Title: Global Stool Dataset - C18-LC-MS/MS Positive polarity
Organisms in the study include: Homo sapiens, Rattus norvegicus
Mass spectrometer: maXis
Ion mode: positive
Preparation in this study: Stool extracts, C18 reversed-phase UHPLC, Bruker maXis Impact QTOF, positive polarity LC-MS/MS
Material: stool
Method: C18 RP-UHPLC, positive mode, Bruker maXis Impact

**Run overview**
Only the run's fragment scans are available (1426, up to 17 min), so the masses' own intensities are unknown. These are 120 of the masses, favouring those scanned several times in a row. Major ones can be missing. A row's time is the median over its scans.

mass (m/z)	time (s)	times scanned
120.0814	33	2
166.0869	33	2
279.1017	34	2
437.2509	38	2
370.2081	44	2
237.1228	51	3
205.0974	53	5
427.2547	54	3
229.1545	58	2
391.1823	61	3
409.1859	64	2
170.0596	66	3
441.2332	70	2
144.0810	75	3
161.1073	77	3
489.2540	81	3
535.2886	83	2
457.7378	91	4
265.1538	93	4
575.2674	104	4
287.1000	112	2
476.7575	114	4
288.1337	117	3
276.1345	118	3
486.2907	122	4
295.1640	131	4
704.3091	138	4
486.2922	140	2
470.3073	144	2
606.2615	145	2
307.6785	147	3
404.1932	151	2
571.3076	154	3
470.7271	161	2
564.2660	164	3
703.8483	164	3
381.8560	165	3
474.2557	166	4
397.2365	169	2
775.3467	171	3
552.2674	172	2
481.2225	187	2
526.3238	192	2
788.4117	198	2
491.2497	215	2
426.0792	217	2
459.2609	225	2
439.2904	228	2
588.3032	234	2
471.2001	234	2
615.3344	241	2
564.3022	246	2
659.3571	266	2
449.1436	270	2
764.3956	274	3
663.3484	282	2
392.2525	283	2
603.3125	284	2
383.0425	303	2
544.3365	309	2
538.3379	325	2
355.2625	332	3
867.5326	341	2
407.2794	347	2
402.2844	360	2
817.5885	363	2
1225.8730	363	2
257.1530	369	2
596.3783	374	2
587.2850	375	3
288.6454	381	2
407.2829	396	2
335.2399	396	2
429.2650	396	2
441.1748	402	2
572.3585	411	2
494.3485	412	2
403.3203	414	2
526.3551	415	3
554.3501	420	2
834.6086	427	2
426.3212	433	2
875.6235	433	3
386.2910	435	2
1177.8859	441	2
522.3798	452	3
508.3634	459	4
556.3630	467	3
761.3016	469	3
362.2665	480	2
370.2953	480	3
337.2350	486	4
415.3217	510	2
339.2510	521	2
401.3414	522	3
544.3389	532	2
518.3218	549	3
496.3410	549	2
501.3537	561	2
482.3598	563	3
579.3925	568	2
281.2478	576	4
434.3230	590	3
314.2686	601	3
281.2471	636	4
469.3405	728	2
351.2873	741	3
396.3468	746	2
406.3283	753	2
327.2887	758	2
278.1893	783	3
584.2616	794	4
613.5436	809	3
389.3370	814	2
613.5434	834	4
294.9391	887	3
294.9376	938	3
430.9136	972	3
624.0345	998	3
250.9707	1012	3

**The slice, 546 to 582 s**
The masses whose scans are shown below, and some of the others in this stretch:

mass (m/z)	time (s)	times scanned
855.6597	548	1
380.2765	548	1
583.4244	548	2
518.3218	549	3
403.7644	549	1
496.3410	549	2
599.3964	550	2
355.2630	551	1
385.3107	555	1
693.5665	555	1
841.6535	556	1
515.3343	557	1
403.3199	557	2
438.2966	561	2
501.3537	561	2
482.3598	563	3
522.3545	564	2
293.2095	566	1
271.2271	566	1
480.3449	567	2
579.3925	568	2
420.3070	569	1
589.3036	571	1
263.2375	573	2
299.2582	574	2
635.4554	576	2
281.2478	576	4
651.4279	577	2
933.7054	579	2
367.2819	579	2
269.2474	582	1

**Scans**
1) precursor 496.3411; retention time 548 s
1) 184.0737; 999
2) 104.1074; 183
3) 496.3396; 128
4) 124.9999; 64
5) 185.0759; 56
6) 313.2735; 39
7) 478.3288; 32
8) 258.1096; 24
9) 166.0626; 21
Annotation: Lipid: LPC 16:0 (C24H50NO7P, [M+H]+).
Peaks: 496.3396 C24H51NO7P+ (precursor); 184.0737 C5H15NO4P+; 124.9999 C2H6O4P+; 104.1074 C5H14NO+

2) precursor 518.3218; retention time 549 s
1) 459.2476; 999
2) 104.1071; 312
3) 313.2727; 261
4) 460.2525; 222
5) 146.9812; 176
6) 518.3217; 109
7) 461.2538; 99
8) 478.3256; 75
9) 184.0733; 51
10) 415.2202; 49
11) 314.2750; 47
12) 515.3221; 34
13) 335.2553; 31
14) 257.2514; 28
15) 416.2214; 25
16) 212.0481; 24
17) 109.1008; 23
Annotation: Comes out with scan 1, and together they fit one molecule, C24H50NO7P, as [M+H]+ there and [M+Na]+ here. C24H50NO7P, [M+Na]+: LPC 16:0 or an isomer (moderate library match).
Peaks: 518.3217 C24H50NNaO7P+ (precursor); 459.2476 C21H41NaO7P+ (loss of C3H9N); 415.2202 C19H37NaO6P+ (loss of C5H13NO); 313.2727 C19H37O3+; 146.9812 C2H5NaO4P+; 109.1008 C8H13+; 104.1071 C5H14NO+

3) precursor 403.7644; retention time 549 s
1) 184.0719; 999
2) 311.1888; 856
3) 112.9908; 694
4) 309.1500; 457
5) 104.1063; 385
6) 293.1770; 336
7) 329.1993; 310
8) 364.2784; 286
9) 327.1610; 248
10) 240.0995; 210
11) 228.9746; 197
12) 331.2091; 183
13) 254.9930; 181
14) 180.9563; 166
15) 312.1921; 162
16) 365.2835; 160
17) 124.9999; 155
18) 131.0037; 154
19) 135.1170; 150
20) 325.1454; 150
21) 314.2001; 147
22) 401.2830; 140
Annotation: Fragments with one fitting formula: 135.1170 C10H15+, 104.1063 C5H14NO+. Commonly read as 104.1063 (choline), though other structures fit.

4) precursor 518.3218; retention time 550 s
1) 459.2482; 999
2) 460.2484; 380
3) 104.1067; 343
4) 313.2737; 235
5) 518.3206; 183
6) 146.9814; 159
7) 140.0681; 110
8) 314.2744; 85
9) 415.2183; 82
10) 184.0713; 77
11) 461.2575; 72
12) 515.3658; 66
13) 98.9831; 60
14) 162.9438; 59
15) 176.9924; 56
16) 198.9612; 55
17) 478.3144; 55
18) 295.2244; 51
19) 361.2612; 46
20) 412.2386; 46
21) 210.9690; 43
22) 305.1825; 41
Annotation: Appears at about the same time as scan 1, and together they fit one molecule, C24H50NO7P, as [M+H]+ there and [M+Na]+ here. [M+Na]+ of LPC 16:0, C24H50NO7P. (p = 0.91).
Peaks: 518.3206 C24H50NNaO7P+ (precursor); 459.2482 C21H41NaO7P+ (loss of C3H9N); 415.2183 C19H37NaO6P+ (loss of C5H13NO); 313.2737 C19H37O3+; 176.9924 C3H7NaO5P+; 146.9814 C2H5NaO4P+; 140.0681 C5H11NNaO2+; 104.1067 C5H14NO+

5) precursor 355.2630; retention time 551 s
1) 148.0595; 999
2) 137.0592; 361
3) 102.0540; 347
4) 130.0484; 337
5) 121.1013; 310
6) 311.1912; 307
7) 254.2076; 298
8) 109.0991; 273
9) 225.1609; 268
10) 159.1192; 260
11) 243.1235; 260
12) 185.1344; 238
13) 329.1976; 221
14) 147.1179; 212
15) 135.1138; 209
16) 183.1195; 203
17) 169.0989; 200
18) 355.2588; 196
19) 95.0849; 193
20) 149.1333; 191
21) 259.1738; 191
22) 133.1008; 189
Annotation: Best ion formula, uncertain: C24H35O2+. Much of the strong signal is not assigned to this ion.

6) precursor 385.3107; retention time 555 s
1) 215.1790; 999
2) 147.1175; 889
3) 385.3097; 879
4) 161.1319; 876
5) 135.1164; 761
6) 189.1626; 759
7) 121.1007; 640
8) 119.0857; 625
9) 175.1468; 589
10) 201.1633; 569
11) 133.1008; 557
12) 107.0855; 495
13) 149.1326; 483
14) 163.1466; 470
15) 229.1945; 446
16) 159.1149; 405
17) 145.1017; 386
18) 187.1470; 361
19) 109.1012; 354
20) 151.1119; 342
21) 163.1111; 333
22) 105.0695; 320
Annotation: Ion formula C26H41O2+; adduct and structure open. (p = 1.00).
Peaks: 385.3097 C26H41O2+ (precursor); 229.1945 C17H25+ (loss of C9H16O2); 215.1790 C16H23+ (loss of C10H18O2); 201.1633 C15H21+ (loss of C11H20O2); 189.1626 C14H21+ (loss of C12H20O2); 187.1470 C14H19+ (loss of C12H22O2); 175.1468 C13H19+; 163.1111 C11H15O+; 161.1319 C12H17+; 151.1119 C10H15O+; 149.1326 C11H17+; 147.1175 C11H15+; 145.1017 C11H13+; 135.1164 C10H15+; 133.1008 C10H13+; 121.1007 C9H13+; 119.0857 C9H11+; 109.1012 C8H13+; 107.0855 C8H11+; 105.0695 C8H9+

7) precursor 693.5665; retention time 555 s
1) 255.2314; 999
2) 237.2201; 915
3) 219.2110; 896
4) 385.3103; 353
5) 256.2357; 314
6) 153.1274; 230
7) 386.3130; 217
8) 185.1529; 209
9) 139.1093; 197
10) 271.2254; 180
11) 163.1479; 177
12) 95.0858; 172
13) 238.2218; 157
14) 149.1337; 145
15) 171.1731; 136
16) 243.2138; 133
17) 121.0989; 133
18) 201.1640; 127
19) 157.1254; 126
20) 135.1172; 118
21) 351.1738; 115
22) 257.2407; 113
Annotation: Best ion formula, uncertain: C42H77O7+. (p = 0.76).
Peaks: 271.2254 C16H31O3+; 255.2314 C16H31O2+; 237.2201 C16H29O+; 219.2110 C16H27+; 201.1640 C15H21+; 185.1529 C11H21O2+; 171.1731 C11H23O+; 163.1479 C12H19+; 153.1274 C10H17O+; 135.1172 C10H15+; 95.0858 C7H11+

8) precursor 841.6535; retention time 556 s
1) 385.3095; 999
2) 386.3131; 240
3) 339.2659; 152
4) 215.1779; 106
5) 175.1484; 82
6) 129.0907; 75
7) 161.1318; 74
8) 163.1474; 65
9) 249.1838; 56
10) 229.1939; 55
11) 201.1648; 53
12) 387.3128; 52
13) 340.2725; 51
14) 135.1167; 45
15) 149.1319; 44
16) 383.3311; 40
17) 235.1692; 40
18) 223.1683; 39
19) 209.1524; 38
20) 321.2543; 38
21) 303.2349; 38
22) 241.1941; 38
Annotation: Best ion formula, uncertain: C52H89O8+. (p = 0.80).
Peaks: 385.3095 C26H41O2+; 383.3311 C27H43O+; 339.2659 C24H35O+; 249.1838 C16H25O2+; 235.1692 C15H23O2+; 229.1939 C17H25+; 215.1779 C16H23+; 201.1648 C15H21+; 175.1484 C13H19+; 163.1474 C12H19+; 161.1318 C12H17+; 149.1319 C11H17+; 135.1167 C10H15+; 129.0907 C7H13O2+

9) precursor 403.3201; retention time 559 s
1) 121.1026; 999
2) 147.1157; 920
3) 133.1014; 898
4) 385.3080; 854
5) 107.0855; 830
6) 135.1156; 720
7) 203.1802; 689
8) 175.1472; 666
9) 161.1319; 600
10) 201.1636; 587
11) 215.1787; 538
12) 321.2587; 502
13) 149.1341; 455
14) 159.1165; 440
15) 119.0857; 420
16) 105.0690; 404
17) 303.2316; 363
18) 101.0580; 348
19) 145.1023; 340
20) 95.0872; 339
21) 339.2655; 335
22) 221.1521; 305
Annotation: Ion formula C26H43O3+; adduct and structure open. (p = 1.00).
Peaks: 385.3080 C26H41O2+ (loss of H2O); 339.2655 C24H35O+; 321.2587 C24H33+; 303.2316 C20H31O2+ (loss of C6H12O); 221.1521 C14H21O2+ (loss of C12H22O); 215.1787 C16H23+ (loss of C10H20O3); 203.1802 C15H23+; 201.1636 C15H21+; 175.1472 C13H19+; 161.1319 C12H17+; 159.1165 C12H15+; 147.1157 C11H15+; 135.1156 C10H15+; 133.1014 C10H13+; 119.0857 C9H11+; 107.0855 C8H11+; 105.0690 C8H9+

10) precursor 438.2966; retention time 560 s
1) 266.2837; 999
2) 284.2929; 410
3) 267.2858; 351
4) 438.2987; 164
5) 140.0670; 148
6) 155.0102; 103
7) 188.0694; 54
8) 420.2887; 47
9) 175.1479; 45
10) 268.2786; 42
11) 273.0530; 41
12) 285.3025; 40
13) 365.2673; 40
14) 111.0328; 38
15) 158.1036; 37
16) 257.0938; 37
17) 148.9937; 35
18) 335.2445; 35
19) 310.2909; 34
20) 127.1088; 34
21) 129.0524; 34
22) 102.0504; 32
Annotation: Probably LPE O-16:1, C21H44NO6P, as [M+H]+. (p = 0.76).
Peaks: 438.2987 C21H45NO6P+ (precursor); 420.2887 C21H43NO5P+ (loss of H2O); 284.2929 C18H38NO+ (loss of C3H7O5P); 266.2837 C18H36N+ (loss of C3H9O6P); 175.1479 C13H19+; 155.0102 C3H8O5P+

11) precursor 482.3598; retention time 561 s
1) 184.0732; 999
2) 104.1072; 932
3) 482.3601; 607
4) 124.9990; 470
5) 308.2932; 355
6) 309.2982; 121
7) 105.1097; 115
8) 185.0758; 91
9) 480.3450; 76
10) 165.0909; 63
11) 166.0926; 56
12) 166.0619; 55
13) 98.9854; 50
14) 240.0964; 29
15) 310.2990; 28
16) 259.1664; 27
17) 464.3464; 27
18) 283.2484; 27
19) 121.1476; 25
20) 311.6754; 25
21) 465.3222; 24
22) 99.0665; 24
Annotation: Probably LPC O-16:0, C24H52NO6P, as [M+H]+. (p = 0.71).
Peaks: 482.3601 C24H53NO6P+ (precursor); 184.0732 C5H15NO4P+; 166.0619 C5H13NO3P+; 165.0909 C10H13O2+; 124.9990 C2H6O4P+; 104.1072 C5H14NO+

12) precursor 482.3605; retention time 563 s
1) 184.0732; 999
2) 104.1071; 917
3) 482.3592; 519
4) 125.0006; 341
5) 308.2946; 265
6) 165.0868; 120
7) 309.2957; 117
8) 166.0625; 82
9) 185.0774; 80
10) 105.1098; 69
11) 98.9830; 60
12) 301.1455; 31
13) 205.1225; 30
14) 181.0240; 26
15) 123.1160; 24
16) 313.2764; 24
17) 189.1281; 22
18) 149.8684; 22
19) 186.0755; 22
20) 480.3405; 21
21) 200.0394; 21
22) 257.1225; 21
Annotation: Probably LPC O-16:0, C24H52NO6P, as [M+H]+. (p = 0.71).
Peaks: 482.3592 C24H53NO6P+ (precursor); 184.0732 C5H15NO4P+; 166.0625 C5H13NO3P+; 125.0006 C2H6O4P+; 104.1071 C5H14NO+; 98.9830 H4O4P+

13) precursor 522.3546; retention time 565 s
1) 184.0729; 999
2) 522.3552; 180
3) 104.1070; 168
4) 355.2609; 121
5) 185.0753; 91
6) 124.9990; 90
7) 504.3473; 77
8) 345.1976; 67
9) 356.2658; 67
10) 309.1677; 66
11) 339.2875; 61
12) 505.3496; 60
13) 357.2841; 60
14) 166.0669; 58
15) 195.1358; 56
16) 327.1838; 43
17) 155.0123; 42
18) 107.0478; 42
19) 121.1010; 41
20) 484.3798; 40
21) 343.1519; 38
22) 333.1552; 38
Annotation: Lipid: LPC 18:1 (C26H52NO7P, [M+H]+).
Peaks: 522.3552 C26H53NO7P+ (precursor); 504.3473 C26H51NO6P+ (loss of H2O); 339.2875 C21H39O3+ (loss of C5H14NO4P); 184.0729 C5H15NO4P+; 124.9990 C2H6O4P+; 121.1010 C9H13+; 107.0478 C7H7O+; 104.1070 C5H14NO+

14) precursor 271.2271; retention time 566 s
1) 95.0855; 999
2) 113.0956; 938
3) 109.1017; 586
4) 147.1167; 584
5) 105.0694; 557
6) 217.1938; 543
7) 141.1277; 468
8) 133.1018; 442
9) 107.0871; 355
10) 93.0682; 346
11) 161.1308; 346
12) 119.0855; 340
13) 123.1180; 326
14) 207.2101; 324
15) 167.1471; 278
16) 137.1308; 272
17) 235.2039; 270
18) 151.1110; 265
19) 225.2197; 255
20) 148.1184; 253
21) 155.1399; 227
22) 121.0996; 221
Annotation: Precursor ion composition C16H31O3+; no structure assigned.
Peaks: 235.2039 C16H27O+ (loss of 2 H2O); 225.2197 C15H29O+ (loss of CH2O2); 217.1938 C16H25+ (loss of 3 H2O); 207.2101 C15H27+ (loss of CH2O2 + H2O); 147.1167 C11H15+; 141.1277 C9H17O+ (loss of C7H14O2); 133.1018 C10H13+; 119.0855 C9H11+; 113.0956 C7H13O+ (loss of C9H18O2); 109.1017 C8H13+ (loss of C8H18O3); 105.0694 C8H9+; 95.0855 C7H11+ (loss of C9H20O3)

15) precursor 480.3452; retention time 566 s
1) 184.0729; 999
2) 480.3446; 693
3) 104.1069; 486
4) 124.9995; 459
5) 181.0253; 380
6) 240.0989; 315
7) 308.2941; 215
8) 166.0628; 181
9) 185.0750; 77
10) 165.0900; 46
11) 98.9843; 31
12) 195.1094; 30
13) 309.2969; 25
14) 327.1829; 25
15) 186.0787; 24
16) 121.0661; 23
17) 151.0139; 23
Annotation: Likely formula C24H50NO6P ([M+H]+, ion C24H51NO6P+). (p = 0.96).
Peaks: 480.3446 C24H51NO6P+ (precursor); 308.2941 C20H38NO+; 240.0989 C8H19NO5P+; 184.0729 C5H15NO4P+; 181.0253 C5H10O5P+; 166.0628 C5H13NO3P+; 165.0900 C10H13O2+; 124.9995 C2H6O4P+; 104.1069 C5H14NO+

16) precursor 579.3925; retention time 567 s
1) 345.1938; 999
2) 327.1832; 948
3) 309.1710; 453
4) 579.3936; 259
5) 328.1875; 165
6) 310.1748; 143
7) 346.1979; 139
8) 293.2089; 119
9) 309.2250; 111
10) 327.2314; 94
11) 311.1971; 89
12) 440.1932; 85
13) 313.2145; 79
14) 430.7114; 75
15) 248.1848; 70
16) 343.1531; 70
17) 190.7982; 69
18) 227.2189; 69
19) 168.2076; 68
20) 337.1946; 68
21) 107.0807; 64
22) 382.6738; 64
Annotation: Fragments with one fitting formula: 107.0807 C3H11N2O2+.

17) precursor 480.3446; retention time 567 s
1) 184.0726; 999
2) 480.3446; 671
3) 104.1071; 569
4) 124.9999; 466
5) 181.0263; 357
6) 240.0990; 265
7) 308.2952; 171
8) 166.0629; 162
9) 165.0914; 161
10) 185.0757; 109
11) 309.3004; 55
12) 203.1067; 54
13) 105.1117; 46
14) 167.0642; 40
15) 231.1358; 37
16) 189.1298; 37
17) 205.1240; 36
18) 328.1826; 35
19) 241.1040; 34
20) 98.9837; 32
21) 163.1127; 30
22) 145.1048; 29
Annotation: Likely formula C24H50NO6P ([M+H]+, ion C24H51NO6P+). (p = 0.95). Likely class: Glycerophospholipids.
Peaks: 480.3446 C24H51NO6P+ (precursor); 308.2952 C20H38NO+; 240.0990 C8H19NO5P+; 203.1067 C13H15O2+; 184.0726 C5H15NO4P+; 181.0263 C5H10O5P+; 166.0629 C5H13NO3P+; 165.0914 C10H13O2+; 124.9999 C2H6O4P+; 104.1071 C5H14NO+

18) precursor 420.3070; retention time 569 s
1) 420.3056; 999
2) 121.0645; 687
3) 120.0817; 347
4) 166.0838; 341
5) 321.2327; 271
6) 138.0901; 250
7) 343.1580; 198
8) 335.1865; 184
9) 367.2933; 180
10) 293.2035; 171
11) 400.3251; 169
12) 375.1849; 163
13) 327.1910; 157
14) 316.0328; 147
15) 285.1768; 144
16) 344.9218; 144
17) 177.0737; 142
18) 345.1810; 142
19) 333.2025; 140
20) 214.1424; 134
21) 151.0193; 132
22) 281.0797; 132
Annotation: Fragments with one fitting formula: 120.0817 C8H10N+. Commonly read as 120.0817 (phenylalanine immonium), though other structures fit. Tentative formulas, best first: C20H42N3O6+ 0.22.

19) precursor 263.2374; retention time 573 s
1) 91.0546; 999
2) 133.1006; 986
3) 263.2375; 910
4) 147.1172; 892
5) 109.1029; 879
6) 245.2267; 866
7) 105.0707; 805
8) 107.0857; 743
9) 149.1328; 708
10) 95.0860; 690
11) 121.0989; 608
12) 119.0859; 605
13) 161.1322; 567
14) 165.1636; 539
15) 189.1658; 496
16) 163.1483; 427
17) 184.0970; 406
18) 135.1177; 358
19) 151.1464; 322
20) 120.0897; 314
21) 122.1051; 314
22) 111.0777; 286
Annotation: Ion formula C18H31O+; adduct and structure open. (p = 1.00).
Peaks: 263.2375 C18H31O+ (precursor); 245.2267 C18H29+ (loss of H2O); 165.1636 C12H21+ (loss of C6H10O); 163.1483 C12H19+ (loss of C6H12O); 161.1322 C12H17+ (loss of C6H14O); 149.1328 C11H17+ (loss of C7H14O); 147.1172 C11H15+ (loss of C7H16O); 135.1177 C10H15+ (loss of C8H16O); 133.1006 C10H13+ (loss of C8H18O); 119.0859 C9H11+ (loss of C9H20O); 107.0857 C8H11+ (loss of C10H20O); 105.0707 C8H9+ (loss of C10H22O); 95.0860 C7H11+ (loss of C11H20O); 91.0546 C7H7+ (loss of C11H24O)

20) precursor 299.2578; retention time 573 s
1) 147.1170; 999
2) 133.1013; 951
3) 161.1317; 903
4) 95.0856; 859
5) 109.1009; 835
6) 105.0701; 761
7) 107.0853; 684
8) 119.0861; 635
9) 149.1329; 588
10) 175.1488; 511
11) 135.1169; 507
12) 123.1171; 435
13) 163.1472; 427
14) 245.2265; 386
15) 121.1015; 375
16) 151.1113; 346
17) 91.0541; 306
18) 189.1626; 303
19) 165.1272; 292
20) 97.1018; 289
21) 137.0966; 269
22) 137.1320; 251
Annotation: Ion formula C18H35O3+; adduct and structure open. (p = 1.00).
Peaks: 245.2265 C18H29+ (loss of 3 H2O); 163.1472 C12H19+; 161.1317 C12H17+; 151.1113 C10H15O+; 149.1329 C11H17+; 147.1170 C11H15+; 137.1320 C10H17+ (loss of C8H18O3); 137.0966 C9H13O+; 135.1169 C10H15+; 133.1013 C10H13+; 123.1171 C9H15+ (loss of C9H20O3); 121.1015 C9H13+; 119.0861 C9H11+; 109.1009 C8H13+ (loss of C10H22O3); 107.0853 C8H11+; 105.0701 C8H9+; 97.1018 C7H13+; 95.0856 C7H11+; 91.0541 C7H7+

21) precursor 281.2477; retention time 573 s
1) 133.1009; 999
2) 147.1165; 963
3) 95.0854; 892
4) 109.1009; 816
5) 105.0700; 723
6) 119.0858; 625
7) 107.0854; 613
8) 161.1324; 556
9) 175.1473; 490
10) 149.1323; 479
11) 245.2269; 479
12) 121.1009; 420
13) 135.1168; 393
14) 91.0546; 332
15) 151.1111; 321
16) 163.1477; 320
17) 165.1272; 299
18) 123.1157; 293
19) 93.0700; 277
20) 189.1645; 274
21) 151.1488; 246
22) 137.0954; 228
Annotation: Likely formula C18H32O2 ([M+H]+, ion C18H33O2+). (p = 0.79).
Peaks: 245.2269 C18H29+ (loss of 2 H2O); 165.1272 C11H17O+ (loss of C7H16O); 163.1477 C12H19+ (loss of C6H14O2); 151.1488 C11H19+ (loss of C7H14O2); 151.1111 C10H15O+ (loss of C8H18O); 149.1323 C11H17+ (loss of C7H16O2); 147.1165 C11H15+; 137.0954 C9H13O+ (loss of C9H20O); 135.1168 C10H15+ (loss of C8H18O2); 133.1009 C10H13+; 123.1157 C9H15+ (loss of C9H18O2); 121.1009 C9H13+ (loss of C9H20O2); 119.0858 C9H11+; 109.1009 C8H13+ (loss of C10H20O2); 107.0854 C8H11+ (loss of C10H22O2); 105.0700 C8H9+; 95.0854 C7H11+ (loss of C11H22O2); 93.0700 C7H9+ (loss of C11H24O2); 91.0546 C7H7+

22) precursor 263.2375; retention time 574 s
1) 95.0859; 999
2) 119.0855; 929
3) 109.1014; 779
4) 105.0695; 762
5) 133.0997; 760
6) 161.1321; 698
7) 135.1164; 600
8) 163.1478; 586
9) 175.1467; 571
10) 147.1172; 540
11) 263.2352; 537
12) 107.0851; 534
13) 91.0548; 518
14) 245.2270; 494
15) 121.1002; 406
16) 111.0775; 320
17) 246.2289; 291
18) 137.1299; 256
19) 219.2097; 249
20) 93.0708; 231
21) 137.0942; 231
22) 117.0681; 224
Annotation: Appears at about the same time as scan 21, and the two masses fit one molecule, C18H32O2, as [M+H]+ there and [M+H-H2O]+ here. So this ion is probably C18H31O+.
Peaks: 263.2352 C18H31O+ (precursor); 245.2270 C18H29+ (loss of H2O); 219.2097 C16H27+ (loss of C2H4O); 175.1467 C13H19+ (loss of C5H12O); 163.1478 C12H19+ (loss of C6H12O); 161.1321 C12H17+ (loss of C6H14O); 147.1172 C11H15+ (loss of C7H16O); 135.1164 C10H15+ (loss of C8H16O); 121.1002 C9H13+ (loss of C9H18O); 119.0855 C9H11+ (loss of C9H20O); 109.1014 C8H13+ (loss of C10H18O); 107.0851 C8H11+ (loss of C10H20O); 105.0695 C8H9+ (loss of C10H22O); 95.0859 C7H11+ (loss of C11H20O); 93.0708 C7H9+ (loss of C11H22O); 91.0548 C7H7+ (loss of C11H24O)

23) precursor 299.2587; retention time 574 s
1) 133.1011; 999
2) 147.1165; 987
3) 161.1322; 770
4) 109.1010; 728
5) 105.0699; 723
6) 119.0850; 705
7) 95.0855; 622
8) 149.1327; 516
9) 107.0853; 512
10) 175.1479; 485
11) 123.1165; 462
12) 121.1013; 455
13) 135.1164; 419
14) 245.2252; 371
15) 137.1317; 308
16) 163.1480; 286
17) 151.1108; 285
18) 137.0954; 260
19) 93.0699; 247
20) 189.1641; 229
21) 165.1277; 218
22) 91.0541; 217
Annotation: Ion formula C18H35O3+; adduct and structure open. (p = 1.00).
Peaks: 245.2252 C18H29+ (loss of 3 H2O); 163.1480 C12H19+; 161.1322 C12H17+; 151.1108 C10H15O+; 149.1327 C11H17+; 147.1165 C11H15+; 137.1317 C10H17+ (loss of C8H18O3); 137.0954 C9H13O+; 135.1164 C10H15+; 133.1011 C10H13+; 123.1165 C9H15+ (loss of C9H20O3); 121.1013 C9H13+; 119.0850 C9H11+; 109.1010 C8H13+ (loss of C10H22O3); 107.0853 C8H11+; 105.0699 C8H9+; 95.0855 C7H11+; 93.0699 C7H9+; 91.0541 C7H7+

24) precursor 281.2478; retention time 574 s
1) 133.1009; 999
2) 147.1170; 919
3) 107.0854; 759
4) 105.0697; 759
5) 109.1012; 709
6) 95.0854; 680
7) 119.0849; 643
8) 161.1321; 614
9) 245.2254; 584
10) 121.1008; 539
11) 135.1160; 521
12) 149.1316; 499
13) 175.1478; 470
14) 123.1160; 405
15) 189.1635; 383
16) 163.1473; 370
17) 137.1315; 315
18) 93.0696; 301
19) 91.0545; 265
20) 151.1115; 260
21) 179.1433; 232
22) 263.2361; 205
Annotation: C18H32O2, [M+H]+: FA 18:2 or an isomer (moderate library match).
Peaks: 263.2361 C18H31O+ (loss of H2O); 245.2254 C18H29+ (loss of 2 H2O); 163.1473 C12H19+ (loss of C6H14O2); 151.1115 C10H15O+ (loss of C8H18O); 149.1316 C11H17+ (loss of C7H16O2); 147.1170 C11H15+; 137.1315 C10H17+ (loss of C8H16O2); 135.1160 C10H15+ (loss of C8H18O2); 133.1009 C10H13+; 123.1160 C9H15+ (loss of C9H18O2); 121.1008 C9H13+ (loss of C9H20O2); 119.0849 C9H11+; 109.1012 C8H13+ (loss of C10H20O2); 107.0854 C8H11+ (loss of C10H22O2); 105.0697 C8H9+; 95.0854 C7H11+ (loss of C11H22O2); 93.0696 C7H9+ (loss of C11H24O2); 91.0545 C7H7+

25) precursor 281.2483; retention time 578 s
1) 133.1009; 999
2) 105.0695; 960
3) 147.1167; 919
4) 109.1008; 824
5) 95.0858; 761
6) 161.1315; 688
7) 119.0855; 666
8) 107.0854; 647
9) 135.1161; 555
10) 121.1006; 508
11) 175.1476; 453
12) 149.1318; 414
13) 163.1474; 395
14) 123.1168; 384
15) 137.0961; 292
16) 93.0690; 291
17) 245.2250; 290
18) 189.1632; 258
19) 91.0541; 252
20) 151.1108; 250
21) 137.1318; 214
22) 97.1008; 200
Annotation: Ion formula C18H33O2+; adduct and structure open. (p = 1.00).
Peaks: 245.2250 C18H29+ (loss of 2 H2O); 163.1474 C12H19+ (loss of C6H14O2); 151.1108 C10H15O+ (loss of C8H18O); 149.1318 C11H17+ (loss of C7H16O2); 147.1167 C11H15+; 137.1318 C10H17+ (loss of C8H16O2); 137.0961 C9H13O+ (loss of C9H20O); 135.1161 C10H15+ (loss of C8H18O2); 133.1009 C10H13+; 123.1168 C9H15+ (loss of C9H18O2); 121.1006 C9H13+ (loss of C9H20O2); 119.0855 C9H11+; 109.1008 C8H13+ (loss of C10H20O2); 107.0854 C8H11+ (loss of C10H22O2); 105.0695 C8H9+; 97.1008 C7H13+ (loss of C11H20O2); 95.0858 C7H11+ (loss of C11H22O2); 93.0690 C7H9+ (loss of C11H24O2); 91.0541 C7H7+

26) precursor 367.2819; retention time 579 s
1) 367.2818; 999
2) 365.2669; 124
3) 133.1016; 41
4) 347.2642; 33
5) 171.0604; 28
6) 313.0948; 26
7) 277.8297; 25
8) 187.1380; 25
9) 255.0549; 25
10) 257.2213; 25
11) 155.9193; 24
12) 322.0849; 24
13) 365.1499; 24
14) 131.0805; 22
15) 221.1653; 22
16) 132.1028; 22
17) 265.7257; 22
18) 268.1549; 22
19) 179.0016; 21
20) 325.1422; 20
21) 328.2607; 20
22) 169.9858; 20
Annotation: Fragments with one fitting formula: 133.1016 C10H13+, 132.1028 C6H14NO2+, 131.0805 C5H11N2O2+.

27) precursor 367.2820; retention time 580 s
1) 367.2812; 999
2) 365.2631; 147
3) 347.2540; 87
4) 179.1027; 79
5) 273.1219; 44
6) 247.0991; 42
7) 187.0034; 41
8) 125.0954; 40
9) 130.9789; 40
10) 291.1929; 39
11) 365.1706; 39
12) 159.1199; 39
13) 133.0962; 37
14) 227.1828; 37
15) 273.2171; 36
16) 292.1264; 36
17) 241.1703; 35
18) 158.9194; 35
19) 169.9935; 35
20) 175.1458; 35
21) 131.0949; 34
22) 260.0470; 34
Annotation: Fragments with one fitting formula: 133.0962 C5H13N2O2+.

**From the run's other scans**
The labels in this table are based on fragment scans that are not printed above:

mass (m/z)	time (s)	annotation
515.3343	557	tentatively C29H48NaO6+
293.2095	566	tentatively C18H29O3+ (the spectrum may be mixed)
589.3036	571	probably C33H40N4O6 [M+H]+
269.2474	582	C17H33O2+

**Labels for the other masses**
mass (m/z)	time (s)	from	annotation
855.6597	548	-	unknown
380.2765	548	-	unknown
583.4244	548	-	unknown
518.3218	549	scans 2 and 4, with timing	probably [M+Na]+ of the molecule that gives 496.3410 (LPC 16:0)
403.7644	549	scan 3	unknown
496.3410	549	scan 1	LPC 16:0, C24H50NO7P [M+H]+
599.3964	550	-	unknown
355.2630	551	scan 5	tentatively C24H35O2+ (the spectrum may be mixed)
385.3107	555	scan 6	C26H41O2+
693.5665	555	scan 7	tentatively C42H77O7+
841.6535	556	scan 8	tentatively C52H89O8+
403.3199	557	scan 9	C26H43O3+
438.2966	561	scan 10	likely LPE O-16:1, C21H44NO6P [M+H]+
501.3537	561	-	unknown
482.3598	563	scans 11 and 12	likely LPC O-16:0, C24H52NO6P [M+H]+
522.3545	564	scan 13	LPC 18:1, C26H52NO7P [M+H]+
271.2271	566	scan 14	C16H31O3+
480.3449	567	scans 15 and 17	probably C24H50NO6P [M+H]+
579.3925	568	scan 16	unknown
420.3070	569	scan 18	unknown
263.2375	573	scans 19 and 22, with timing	probably [M+H-H2O]+ of the molecule that gives 281.2478 (tentatively FA 18:2 or an isomer)
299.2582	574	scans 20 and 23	C18H35O3+
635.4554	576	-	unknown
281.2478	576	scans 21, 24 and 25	tentatively FA 18:2 or an isomer, C18H32O2 [M+H]+
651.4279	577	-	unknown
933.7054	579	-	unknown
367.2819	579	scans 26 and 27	unknown

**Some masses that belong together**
- At 549 s, 2 masses probably come from one molecule, LPC 16:0 (C24H50NO7P): 496.3410 [M+H]+ and 518.3218 [M+Na]+.
- At 576 s, 2 masses probably come from one molecule, tentatively FA 18:2 or an isomer (C18H32O2): 281.2478 [M+H]+ and 263.2375 [M+H-H2O]+.